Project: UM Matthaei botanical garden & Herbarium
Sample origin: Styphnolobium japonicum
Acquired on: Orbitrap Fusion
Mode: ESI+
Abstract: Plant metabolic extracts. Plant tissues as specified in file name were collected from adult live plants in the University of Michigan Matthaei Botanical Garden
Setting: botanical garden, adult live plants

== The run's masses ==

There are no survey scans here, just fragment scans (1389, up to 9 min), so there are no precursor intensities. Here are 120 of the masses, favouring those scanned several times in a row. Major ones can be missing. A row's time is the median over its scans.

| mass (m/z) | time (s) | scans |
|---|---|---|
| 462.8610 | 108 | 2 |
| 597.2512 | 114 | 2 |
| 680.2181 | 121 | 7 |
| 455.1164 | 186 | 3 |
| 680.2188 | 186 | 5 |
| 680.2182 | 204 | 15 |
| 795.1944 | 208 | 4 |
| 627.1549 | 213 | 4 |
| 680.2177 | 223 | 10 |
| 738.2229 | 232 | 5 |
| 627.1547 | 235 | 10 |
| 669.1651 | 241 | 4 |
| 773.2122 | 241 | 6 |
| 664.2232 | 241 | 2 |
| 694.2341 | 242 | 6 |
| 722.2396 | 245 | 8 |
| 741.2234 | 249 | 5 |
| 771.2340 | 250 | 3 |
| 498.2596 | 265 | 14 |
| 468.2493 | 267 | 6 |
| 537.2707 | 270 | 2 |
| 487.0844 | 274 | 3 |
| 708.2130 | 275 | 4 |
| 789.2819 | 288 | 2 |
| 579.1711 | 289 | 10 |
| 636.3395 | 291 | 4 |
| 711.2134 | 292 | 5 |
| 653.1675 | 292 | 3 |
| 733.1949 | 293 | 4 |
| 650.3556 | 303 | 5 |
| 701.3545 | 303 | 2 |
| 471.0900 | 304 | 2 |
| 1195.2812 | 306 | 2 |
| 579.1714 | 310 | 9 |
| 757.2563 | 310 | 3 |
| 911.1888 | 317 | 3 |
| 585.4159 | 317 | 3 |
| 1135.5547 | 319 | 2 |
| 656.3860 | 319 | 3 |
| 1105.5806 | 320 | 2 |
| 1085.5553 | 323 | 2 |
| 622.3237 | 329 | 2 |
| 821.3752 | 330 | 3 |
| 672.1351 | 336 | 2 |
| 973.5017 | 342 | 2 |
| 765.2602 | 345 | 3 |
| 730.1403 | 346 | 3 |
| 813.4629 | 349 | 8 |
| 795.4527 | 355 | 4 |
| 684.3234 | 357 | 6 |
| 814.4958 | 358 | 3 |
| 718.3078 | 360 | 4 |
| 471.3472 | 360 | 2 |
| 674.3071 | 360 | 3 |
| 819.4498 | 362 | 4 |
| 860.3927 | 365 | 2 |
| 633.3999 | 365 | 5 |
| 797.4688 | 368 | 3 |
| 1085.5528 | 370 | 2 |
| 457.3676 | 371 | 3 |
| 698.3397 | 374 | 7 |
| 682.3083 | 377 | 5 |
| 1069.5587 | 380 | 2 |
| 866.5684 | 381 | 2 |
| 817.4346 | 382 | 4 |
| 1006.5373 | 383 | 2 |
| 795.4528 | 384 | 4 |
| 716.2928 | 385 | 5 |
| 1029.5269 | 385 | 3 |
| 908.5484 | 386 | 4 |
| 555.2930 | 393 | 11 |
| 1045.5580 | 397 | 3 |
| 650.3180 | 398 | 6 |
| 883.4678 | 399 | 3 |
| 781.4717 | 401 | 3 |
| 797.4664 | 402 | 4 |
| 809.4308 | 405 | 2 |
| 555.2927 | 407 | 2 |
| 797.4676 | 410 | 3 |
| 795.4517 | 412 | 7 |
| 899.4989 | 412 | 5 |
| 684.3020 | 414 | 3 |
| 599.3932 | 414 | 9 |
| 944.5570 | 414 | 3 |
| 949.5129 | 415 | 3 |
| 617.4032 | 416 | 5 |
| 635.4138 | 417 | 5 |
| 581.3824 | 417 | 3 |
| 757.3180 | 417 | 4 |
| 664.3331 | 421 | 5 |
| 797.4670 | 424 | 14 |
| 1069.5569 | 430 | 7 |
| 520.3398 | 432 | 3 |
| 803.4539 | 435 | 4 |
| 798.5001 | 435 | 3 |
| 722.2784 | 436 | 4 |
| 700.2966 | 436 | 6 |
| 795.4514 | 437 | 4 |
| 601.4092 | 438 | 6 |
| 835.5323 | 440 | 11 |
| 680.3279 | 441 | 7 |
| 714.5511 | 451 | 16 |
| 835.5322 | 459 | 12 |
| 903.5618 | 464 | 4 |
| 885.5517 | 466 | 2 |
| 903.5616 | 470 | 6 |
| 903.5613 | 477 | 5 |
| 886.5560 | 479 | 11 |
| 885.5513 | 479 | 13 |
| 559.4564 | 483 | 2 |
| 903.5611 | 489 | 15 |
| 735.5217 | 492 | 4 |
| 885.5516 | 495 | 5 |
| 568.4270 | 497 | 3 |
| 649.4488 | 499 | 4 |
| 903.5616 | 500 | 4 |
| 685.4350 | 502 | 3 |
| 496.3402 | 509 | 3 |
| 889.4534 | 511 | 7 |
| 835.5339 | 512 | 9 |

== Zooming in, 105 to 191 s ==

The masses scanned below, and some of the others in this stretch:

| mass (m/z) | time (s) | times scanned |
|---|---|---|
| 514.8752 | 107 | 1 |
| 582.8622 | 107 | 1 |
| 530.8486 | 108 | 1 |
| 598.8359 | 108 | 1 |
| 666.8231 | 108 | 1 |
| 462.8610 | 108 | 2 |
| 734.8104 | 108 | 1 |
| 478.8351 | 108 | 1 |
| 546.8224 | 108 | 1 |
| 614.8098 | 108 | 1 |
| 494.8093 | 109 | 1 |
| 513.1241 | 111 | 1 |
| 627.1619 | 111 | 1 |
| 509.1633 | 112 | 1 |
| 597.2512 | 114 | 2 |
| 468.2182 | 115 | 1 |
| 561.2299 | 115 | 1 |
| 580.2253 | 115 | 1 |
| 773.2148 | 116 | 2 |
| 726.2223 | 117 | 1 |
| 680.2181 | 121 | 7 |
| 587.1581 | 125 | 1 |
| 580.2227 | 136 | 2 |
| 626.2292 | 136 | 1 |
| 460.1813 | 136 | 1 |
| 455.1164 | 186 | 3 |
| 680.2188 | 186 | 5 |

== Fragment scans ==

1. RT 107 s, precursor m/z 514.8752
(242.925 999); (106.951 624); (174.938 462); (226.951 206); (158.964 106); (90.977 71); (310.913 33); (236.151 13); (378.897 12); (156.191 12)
Likely inorganic or metal-containing ion.

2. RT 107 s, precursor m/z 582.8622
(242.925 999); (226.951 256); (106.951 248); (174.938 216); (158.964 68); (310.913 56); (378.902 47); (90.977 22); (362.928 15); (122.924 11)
Likely inorganic or metal-containing ion.

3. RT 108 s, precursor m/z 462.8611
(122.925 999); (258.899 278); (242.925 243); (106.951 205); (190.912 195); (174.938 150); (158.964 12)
Likely inorganic or metal-containing ion.

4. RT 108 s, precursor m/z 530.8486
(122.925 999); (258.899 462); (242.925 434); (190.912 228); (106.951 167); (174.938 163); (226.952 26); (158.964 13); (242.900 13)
Likely inorganic or metal-containing ion.

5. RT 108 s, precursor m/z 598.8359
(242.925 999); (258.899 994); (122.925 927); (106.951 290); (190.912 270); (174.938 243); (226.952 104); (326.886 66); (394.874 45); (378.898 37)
Likely inorganic or metal-containing ion.

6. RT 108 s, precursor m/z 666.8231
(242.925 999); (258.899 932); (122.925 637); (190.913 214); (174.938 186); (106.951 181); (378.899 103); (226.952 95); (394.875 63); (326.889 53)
Likely inorganic or metal-containing ion.

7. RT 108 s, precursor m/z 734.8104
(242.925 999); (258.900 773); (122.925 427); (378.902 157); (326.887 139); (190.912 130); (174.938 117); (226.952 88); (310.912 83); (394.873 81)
Likely salt cluster ion: C10O10F15Na4K2+.

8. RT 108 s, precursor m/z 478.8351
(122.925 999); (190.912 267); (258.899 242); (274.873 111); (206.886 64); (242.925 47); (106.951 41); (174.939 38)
Likely inorganic or metal-containing ion.

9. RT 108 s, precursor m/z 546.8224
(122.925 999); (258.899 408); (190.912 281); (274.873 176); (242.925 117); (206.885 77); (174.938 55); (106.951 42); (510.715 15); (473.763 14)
Likely inorganic or metal-containing ion.

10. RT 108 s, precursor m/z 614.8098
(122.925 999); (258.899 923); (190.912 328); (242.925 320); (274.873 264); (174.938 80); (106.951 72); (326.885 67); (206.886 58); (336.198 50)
Likely inorganic or metal-containing ion.

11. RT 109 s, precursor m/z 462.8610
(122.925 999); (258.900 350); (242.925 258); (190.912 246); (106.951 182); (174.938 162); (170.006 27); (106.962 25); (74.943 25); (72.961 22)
Likely inorganic or metal-containing ion.

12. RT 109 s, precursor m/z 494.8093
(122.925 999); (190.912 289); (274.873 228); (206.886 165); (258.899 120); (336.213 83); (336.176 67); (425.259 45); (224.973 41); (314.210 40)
Likely inorganic or metal-containing ion.

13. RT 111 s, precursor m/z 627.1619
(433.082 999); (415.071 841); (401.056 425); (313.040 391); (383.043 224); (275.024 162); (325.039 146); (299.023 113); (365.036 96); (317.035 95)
Formula: undetermined. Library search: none.

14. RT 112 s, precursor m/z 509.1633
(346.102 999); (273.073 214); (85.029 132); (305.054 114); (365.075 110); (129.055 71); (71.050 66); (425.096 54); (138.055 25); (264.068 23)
Small ions: 129.055 C6H9O3+, 85.029 C4H5O2+, 71.050 C4H7O+. Formula: undetermined. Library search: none.

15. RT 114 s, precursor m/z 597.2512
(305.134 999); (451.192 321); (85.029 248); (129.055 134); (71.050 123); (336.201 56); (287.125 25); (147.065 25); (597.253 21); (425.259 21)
Small ions: 129.055 C6H9O3+, 85.029 C4H5O2+, 71.050 C4H7O+. Formula: undetermined. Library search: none.

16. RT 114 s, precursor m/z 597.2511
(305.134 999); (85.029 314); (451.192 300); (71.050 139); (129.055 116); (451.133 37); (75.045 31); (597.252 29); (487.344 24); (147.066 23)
Ion formula probably C24H41N2O15+. Another ion of the same compound would help confirm this.
Peak formulas, by exact mass:
  71.050 C4H7O+
  85.029 C4H5O2+
  129.055 C6H9O3+
  451.192 C18H31N2O11+
  597.252 precursor

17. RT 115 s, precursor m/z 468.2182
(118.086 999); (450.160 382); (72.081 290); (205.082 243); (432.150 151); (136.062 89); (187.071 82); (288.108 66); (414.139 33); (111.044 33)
Small ions: 136.062 C5H6N5+, 118.086 C5H12NO2+, 72.081 C4H10N+. Formula: undetermined. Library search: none.

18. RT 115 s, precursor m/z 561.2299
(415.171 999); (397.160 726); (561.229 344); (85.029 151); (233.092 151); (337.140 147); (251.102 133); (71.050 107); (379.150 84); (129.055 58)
Small ions: 129.055 C6H9O3+, 85.029 C4H5O2+, 71.050 C4H7O+. Formula candidates: C24H37N2O13+, score 0.28. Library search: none.

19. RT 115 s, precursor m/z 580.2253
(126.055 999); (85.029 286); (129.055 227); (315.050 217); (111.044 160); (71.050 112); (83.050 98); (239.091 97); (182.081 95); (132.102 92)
C24H38NO15+; most likely C24H37NO15 as [M+H]+. No structure assigned. Class: Organooxygen compounds.
Peak formulas, by exact mass:
  71.050 C4H7O+
  83.050 C5H7O+
  85.029 C4H5O2+
  111.044 C6H7O2+
  126.055 C6H8NO2+
  129.055 C6H9O3+
  132.102 C6H14NO2+
  182.081 C9H12NO3+
  239.091 C12H15O5+
  315.050 C16H11O7+

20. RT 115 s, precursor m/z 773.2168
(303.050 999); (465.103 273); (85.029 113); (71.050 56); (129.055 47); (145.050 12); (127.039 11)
C33H41O21+; most likely C33H40O21 as [M+H]+. No structure assigned. Class: Flavonoids.
Peak formulas, by exact mass:
  71.050 C4H7O+
  85.029 C4H5O2+
  129.055 C6H9O3+
  303.050 C15H11O7+
  465.103 C21H21O12+
Possible structures for C33H40O21 [M+H]+ (probability):
  8% CC1OC(OC2C(Oc3c(-c4ccc(O)c(O)c4)oc4cc(OC5OC(CO)C(O)C(O)C5O)cc(O)c4c3=O)OC(CO)C(O)C2O)C(O)C(O)C1O
  4% CC1OC(OCC2OC(Oc3c(-c4ccc(O)cc4)oc4cc(O)c(OC5OC(CO)C(O)C(O)C5O)c(O)c4c3=O)C(O)C(O)C2O)C(O)C(O)C1O
  3% CC1OC(OCC2OC(Oc3cc(O)c4c(=O)c(OC5OC(CO)C(O)C(O)C5O)c(-c5ccc(O)c(O)c5)oc4c3)C(O)C(O)C2O)C(O)C(O)C1O
  85% none of these

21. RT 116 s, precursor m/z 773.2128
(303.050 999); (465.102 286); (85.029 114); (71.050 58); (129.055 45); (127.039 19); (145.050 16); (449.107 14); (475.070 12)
C33H41O21+; most likely C33H40O21 as [M+H]+. No structure assigned. Class: Flavonoids.
Peak formulas, by exact mass:
  71.050 C4H7O+
  85.029 C4H5O2+
  129.055 C6H9O3+
  303.050 C15H11O7+
  465.102 C21H21O12+
Possible structures for C33H40O21 [M+H]+ (probability):
  8% CC1OC(OC2C(Oc3c(-c4ccc(O)c(O)c4)oc4cc(OC5OC(CO)C(O)C(O)C5O)cc(O)c4c3=O)OC(CO)C(O)C2O)C(O)C(O)C1O
  4% CC1OC(OCC2OC(Oc3c(-c4ccc(O)cc4)oc4cc(O)c(OC5OC(CO)C(O)C(O)C5O)c(O)c4c3=O)C(O)C(O)C2O)C(O)C(O)C1O
  3% CC1OC(OCC2OC(Oc3cc(O)c4c(=O)c(OC5OC(CO)C(O)C(O)C5O)c(-c5ccc(O)c(O)c5)oc4c3)C(O)C(O)C2O)C(O)C(O)C1O
  85% none of these

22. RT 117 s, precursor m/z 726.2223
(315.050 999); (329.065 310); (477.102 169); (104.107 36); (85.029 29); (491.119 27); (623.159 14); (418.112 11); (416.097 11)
C32H40NO18+; most likely C32H36O18 as [M+NH4]+. No structure assigned. A better scan would help confirm this.
Peak formulas, by exact mass:
  315.050 C16H11O7+
  329.065 C17H13O7+
  477.102 C22H21O12+
Possible structures for C32H36O18 [M+NH4]+ (probability):
  14% O=C(OC1CC(O)(C(=O)O)CC(O)C1O)C1C(C(=O)OC2CC(O)(C(=O)O)CC(O)C2O)C(c2ccc(O)c(O)c2)C1c1ccc(O)c(O)c1
  86% none of these

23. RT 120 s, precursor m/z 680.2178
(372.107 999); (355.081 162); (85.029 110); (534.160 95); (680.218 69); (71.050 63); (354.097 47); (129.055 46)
C31H38NO16+; most likely C31H37NO16 as [M+H]+. No structure assigned. Class: Flavonoids.
Peak formulas, by exact mass:
  71.050 C4H7O+
  85.029 C4H5O2+
  129.055 C6H9O3+
  354.097 C19H16NO6+
  355.081 C19H15O7+
  372.107 C19H18NO7+
  534.160 C25H28NO12+
  680.218 precursor
Possible structures for C31H37NO16 [M+H]+ (probability):
  15% CC1OC(OC2C(Oc3c(-c4ccc(O)c(O)c4)oc4c(C5CCCN5)c(O)cc(O)c4c3=O)OC(CO)C(O)C2O)C(O)C(O)C1O (in silico)
  7% CC1OC(OCC2OC(Oc3c(-c4ccc(O)c(O)c4)oc4c(C5CCCN5)c(O)cc(O)c4c3=O)C(O)C(O)C2O)C(O)C(O)C1O (in silico)
  78% none of these

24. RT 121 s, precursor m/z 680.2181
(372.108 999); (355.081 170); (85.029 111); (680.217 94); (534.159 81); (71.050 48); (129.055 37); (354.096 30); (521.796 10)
C31H38NO16+; most likely C31H37NO16 as [M+H]+. No structure assigned.
Peak formulas, by exact mass:
  71.050 C4H7O+
  85.029 C4H5O2+
  355.081 C19H15O7+
  372.108 C19H18NO7+
  680.217 precursor
Possible structures for C31H37NO16 [M+H]+ (probability):
  15% CC1OC(OC2C(Oc3c(-c4ccc(O)c(O)c4)oc4c(C5CCCN5)c(O)cc(O)c4c3=O)OC(CO)C(O)C2O)C(O)C(O)C1O (in silico)
  7% CC1OC(OCC2OC(Oc3c(-c4ccc(O)c(O)c4)oc4c(C5CCCN5)c(O)cc(O)c4c3=O)C(O)C(O)C2O)C(O)C(O)C1O (in silico)
  78% none of these

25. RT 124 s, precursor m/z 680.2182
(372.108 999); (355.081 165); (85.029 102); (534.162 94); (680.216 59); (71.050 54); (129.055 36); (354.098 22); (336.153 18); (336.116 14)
C31H38NO16+; most likely C31H37NO16 as [M+H]+. No structure assigned. Class: Flavonoids.
Peak formulas, by exact mass:
  71.050 C4H7O+
  85.029 C4H5O2+
  355.081 C19H15O7+
  372.108 C19H18NO7+
  534.162 C25H28NO12+
  680.216 precursor
Possible structures for C31H37NO16 [M+H]+ (probability):
  15% CC1OC(OC2C(Oc3c(-c4ccc(O)c(O)c4)oc4c(C5CCCN5)c(O)cc(O)c4c3=O)OC(CO)C(O)C2O)C(O)C(O)C1O (in silico)
  7% CC1OC(OCC2OC(Oc3c(-c4ccc(O)c(O)c4)oc4c(C5CCCN5)c(O)cc(O)c4c3=O)C(O)C(O)C2O)C(O)C(O)C1O (in silico)
  78% none of these

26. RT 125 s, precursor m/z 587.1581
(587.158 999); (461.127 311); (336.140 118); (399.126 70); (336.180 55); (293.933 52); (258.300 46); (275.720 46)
Ion formula probably C23H32NaO16+.
Peak formulas, by exact mass:
  399.126 C16H24NaO10+
  461.127 C17H26NaO13+
  587.158 precursor
Possible structures for C23H32O16 [M+Na]+ (probability):
  42% Cc1occc(=O)c1OC1OC(COC(=O)CC(C)(O)CC(=O)O)C(O)C(O)C1OC1OCC(O)(CO)C1O
  58% none of these

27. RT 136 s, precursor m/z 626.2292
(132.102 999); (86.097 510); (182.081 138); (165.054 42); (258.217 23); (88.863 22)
Formula candidates: C25H40NO17+, score 0.90. If C25H40NO17+: fragment formulas: 182.081 C9H12NO3+, 165.054 C9H9O3+. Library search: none.

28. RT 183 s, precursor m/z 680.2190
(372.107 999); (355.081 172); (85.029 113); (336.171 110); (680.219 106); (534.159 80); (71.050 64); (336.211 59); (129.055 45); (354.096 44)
C31H38NO16+; most likely C31H37NO16 as [M+H]+. No structure assigned. Class: Flavonoids.
Peak formulas, by exact mass:
  71.050 C4H7O+
  85.029 C4H5O2+
  129.055 C6H9O3+
  336.171 C22H24O3+•
  355.081 C19H15O7+
  372.107 C19H18NO7+
  680.219 precursor
Possible structures for C31H37NO16 [M+H]+ (probability):
  15% CC1OC(OC2C(Oc3c(-c4ccc(O)c(O)c4)oc4c(C5CCCN5)c(O)cc(O)c4c3=O)OC(CO)C(O)C2O)C(O)C(O)C1O (in silico)
  7% CC1OC(OCC2OC(Oc3c(-c4ccc(O)c(O)c4)oc4c(C5CCCN5)c(O)cc(O)c4c3=O)C(O)C(O)C2O)C(O)C(O)C1O (in silico)
  78% none of these

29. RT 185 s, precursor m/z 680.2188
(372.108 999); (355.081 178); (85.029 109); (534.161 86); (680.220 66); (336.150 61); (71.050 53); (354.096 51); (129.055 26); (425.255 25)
C31H38NO16+; most likely C31H37NO16 as [M+H]+. No structure assigned. Class: Flavonoids.
Peak formulas, by exact mass:
  71.050 C4H7O+
  85.029 C4H5O2+
  355.081 C19H15O7+
  372.108 C19H18NO7+
  534.161 C25H28NO12+
  680.220 precursor
Possible structures for C31H37NO16 [M+H]+ (probability):
  15% CC1OC(OC2C(Oc3c(-c4ccc(O)c(O)c4)oc4c(C5CCCN5)c(O)cc(O)c4c3=O)OC(CO)C(O)C2O)C(O)C(O)C1O (in silico)
  7% CC1OC(OCC2OC(Oc3c(-c4ccc(O)c(O)c4)oc4c(C5CCCN5)c(O)cc(O)c4c3=O)C(O)C(O)C2O)C(O)C(O)C1O (in silico)
  78% none of these

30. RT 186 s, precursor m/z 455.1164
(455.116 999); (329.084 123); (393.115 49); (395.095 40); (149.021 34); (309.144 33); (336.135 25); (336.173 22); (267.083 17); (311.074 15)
Formula candidates: C16H27N2O9S2+, score 0.10. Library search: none.

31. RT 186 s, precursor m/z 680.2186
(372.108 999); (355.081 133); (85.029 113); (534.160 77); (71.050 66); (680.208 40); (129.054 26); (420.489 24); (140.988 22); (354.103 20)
C31H38NO16+; most likely C31H37NO16 as [M+H]+. No structure assigned. Class: Flavonoids.
Peak formulas, by exact mass:
  71.050 C4H7O+
  85.029 C4H5O2+
  355.081 C19H15O7+
  372.108 C19H18NO7+
  534.160 C25H28NO12+
Possible structures for C31H37NO16 [M+H]+ (probability):
  15% CC1OC(OC2C(Oc3c(-c4ccc(O)c(O)c4)oc4c(C5CCCN5)c(O)cc(O)c4c3=O)OC(CO)C(O)C2O)C(O)C(O)C1O (in silico)
  7% CC1OC(OCC2OC(Oc3c(-c4ccc(O)c(O)c4)oc4c(C5CCCN5)c(O)cc(O)c4c3=O)C(O)C(O)C2O)C(O)C(O)C1O (in silico)
  78% none of these

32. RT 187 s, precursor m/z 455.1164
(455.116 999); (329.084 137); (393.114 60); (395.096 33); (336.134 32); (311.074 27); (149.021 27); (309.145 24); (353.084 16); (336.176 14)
Tentatively Licoagroside B, Cc1occc(=O)c1OC1OC(COC(=O)CC(C)(O)CC(=O)O)C(O)C(O)C1O or a related isomer (C18H24O12, [M+Na]+). Class: Saccharolipids.
Peak formulas, by exact mass:
  149.021 C6H6NaO3+
  311.074 C12H16NaO8+
  329.084 C12H18NaO9+
  353.084 C14H18NaO9+
  395.096 C16H20NaO10+ (loss of C2H4O2)
  455.116 precursor

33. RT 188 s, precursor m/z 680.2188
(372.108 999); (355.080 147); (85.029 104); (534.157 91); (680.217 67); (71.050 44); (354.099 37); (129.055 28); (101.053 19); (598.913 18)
C31H38NO16+; most likely C31H37NO16 as [M+H]+. No structure assigned. Class: Flavonoids.
Peak formulas, by exact mass:
  71.050 C4H7O+
  85.029 C4H5O2+
  372.108 C19H18NO7+
  680.217 precursor
Possible structures for C31H37NO16 [M+H]+ (probability):
  15% CC1OC(OC2C(Oc3c(-c4ccc(O)c(O)c4)oc4c(C5CCCN5)c(O)cc(O)c4c3=O)OC(CO)C(O)C2O)C(O)C(O)C1O (in silico)
  7% CC1OC(OCC2OC(Oc3c(-c4ccc(O)c(O)c4)oc4c(C5CCCN5)c(O)cc(O)c4c3=O)C(O)C(O)C2O)C(O)C(O)C1O (in silico)
  78% none of these

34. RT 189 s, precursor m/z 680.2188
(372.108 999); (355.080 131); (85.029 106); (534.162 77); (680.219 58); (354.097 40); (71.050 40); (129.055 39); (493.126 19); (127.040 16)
C31H38NO16+; most likely C31H37NO16 as [M+H]+. No structure assigned. Class: Flavonoids.
Peak formulas, by exact mass:
  85.029 C4H5O2+
  354.097 C19H16NO6+
  372.108 C19H18NO7+
  534.162 C25H28NO12+
  680.219 precursor
Possible structures for C31H37NO16 [M+H]+ (probability):
  15% CC1OC(OC2C(Oc3c(-c4ccc(O)c(O)c4)oc4c(C5CCCN5)c(O)cc(O)c4c3=O)OC(CO)C(O)C2O)C(O)C(O)C1O (in silico)
  7% CC1OC(OCC2OC(Oc3c(-c4ccc(O)c(O)c4)oc4c(C5CCCN5)c(O)cc(O)c4c3=O)C(O)C(O)C2O)C(O)C(O)C1O (in silico)
  78% none of these

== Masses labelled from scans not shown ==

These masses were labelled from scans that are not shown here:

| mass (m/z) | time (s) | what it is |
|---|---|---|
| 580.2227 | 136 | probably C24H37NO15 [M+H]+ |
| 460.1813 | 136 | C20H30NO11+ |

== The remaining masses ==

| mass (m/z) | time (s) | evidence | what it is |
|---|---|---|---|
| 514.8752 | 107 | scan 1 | probably an inorganic or metal-containing ion |
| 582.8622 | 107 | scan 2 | probably an inorganic or metal-containing ion |
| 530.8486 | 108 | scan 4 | probably an inorganic or metal-containing ion |
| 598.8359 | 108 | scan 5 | probably an inorganic or metal-containing ion |
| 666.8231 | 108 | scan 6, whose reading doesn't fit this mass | no label |
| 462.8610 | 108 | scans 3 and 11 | probably an inorganic or metal-containing ion |
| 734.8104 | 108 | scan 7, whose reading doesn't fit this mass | no label |
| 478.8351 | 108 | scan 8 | probably an inorganic or metal-containing ion |
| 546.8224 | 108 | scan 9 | probably an inorganic or metal-containing ion |
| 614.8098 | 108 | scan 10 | probably an inorganic or metal-containing ion |
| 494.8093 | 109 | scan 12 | probably an inorganic or metal-containing ion |
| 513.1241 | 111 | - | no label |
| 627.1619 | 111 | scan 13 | no label |
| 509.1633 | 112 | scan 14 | no label |
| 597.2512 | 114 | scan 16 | tentatively C24H41N2O15+ |
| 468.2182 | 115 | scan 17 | no label |
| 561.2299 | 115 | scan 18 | no label |
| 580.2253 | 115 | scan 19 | probably C24H37NO15 [M+H]+ |
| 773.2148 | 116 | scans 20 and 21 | probably C33H40O21 [M+H]+ |
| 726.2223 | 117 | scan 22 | probably C32H36O18 [M+NH4]+ |
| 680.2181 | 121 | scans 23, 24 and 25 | probably C31H37NO16 [M+H]+ |
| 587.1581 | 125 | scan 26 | tentatively C23H32NaO16+ |
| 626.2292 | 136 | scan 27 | no label |
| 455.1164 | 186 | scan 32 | tentatively Licoagroside B or an isomer, C18H24O12 [M+Na]+ |
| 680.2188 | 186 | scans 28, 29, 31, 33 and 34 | probably C31H37NO16 [M+H]+ |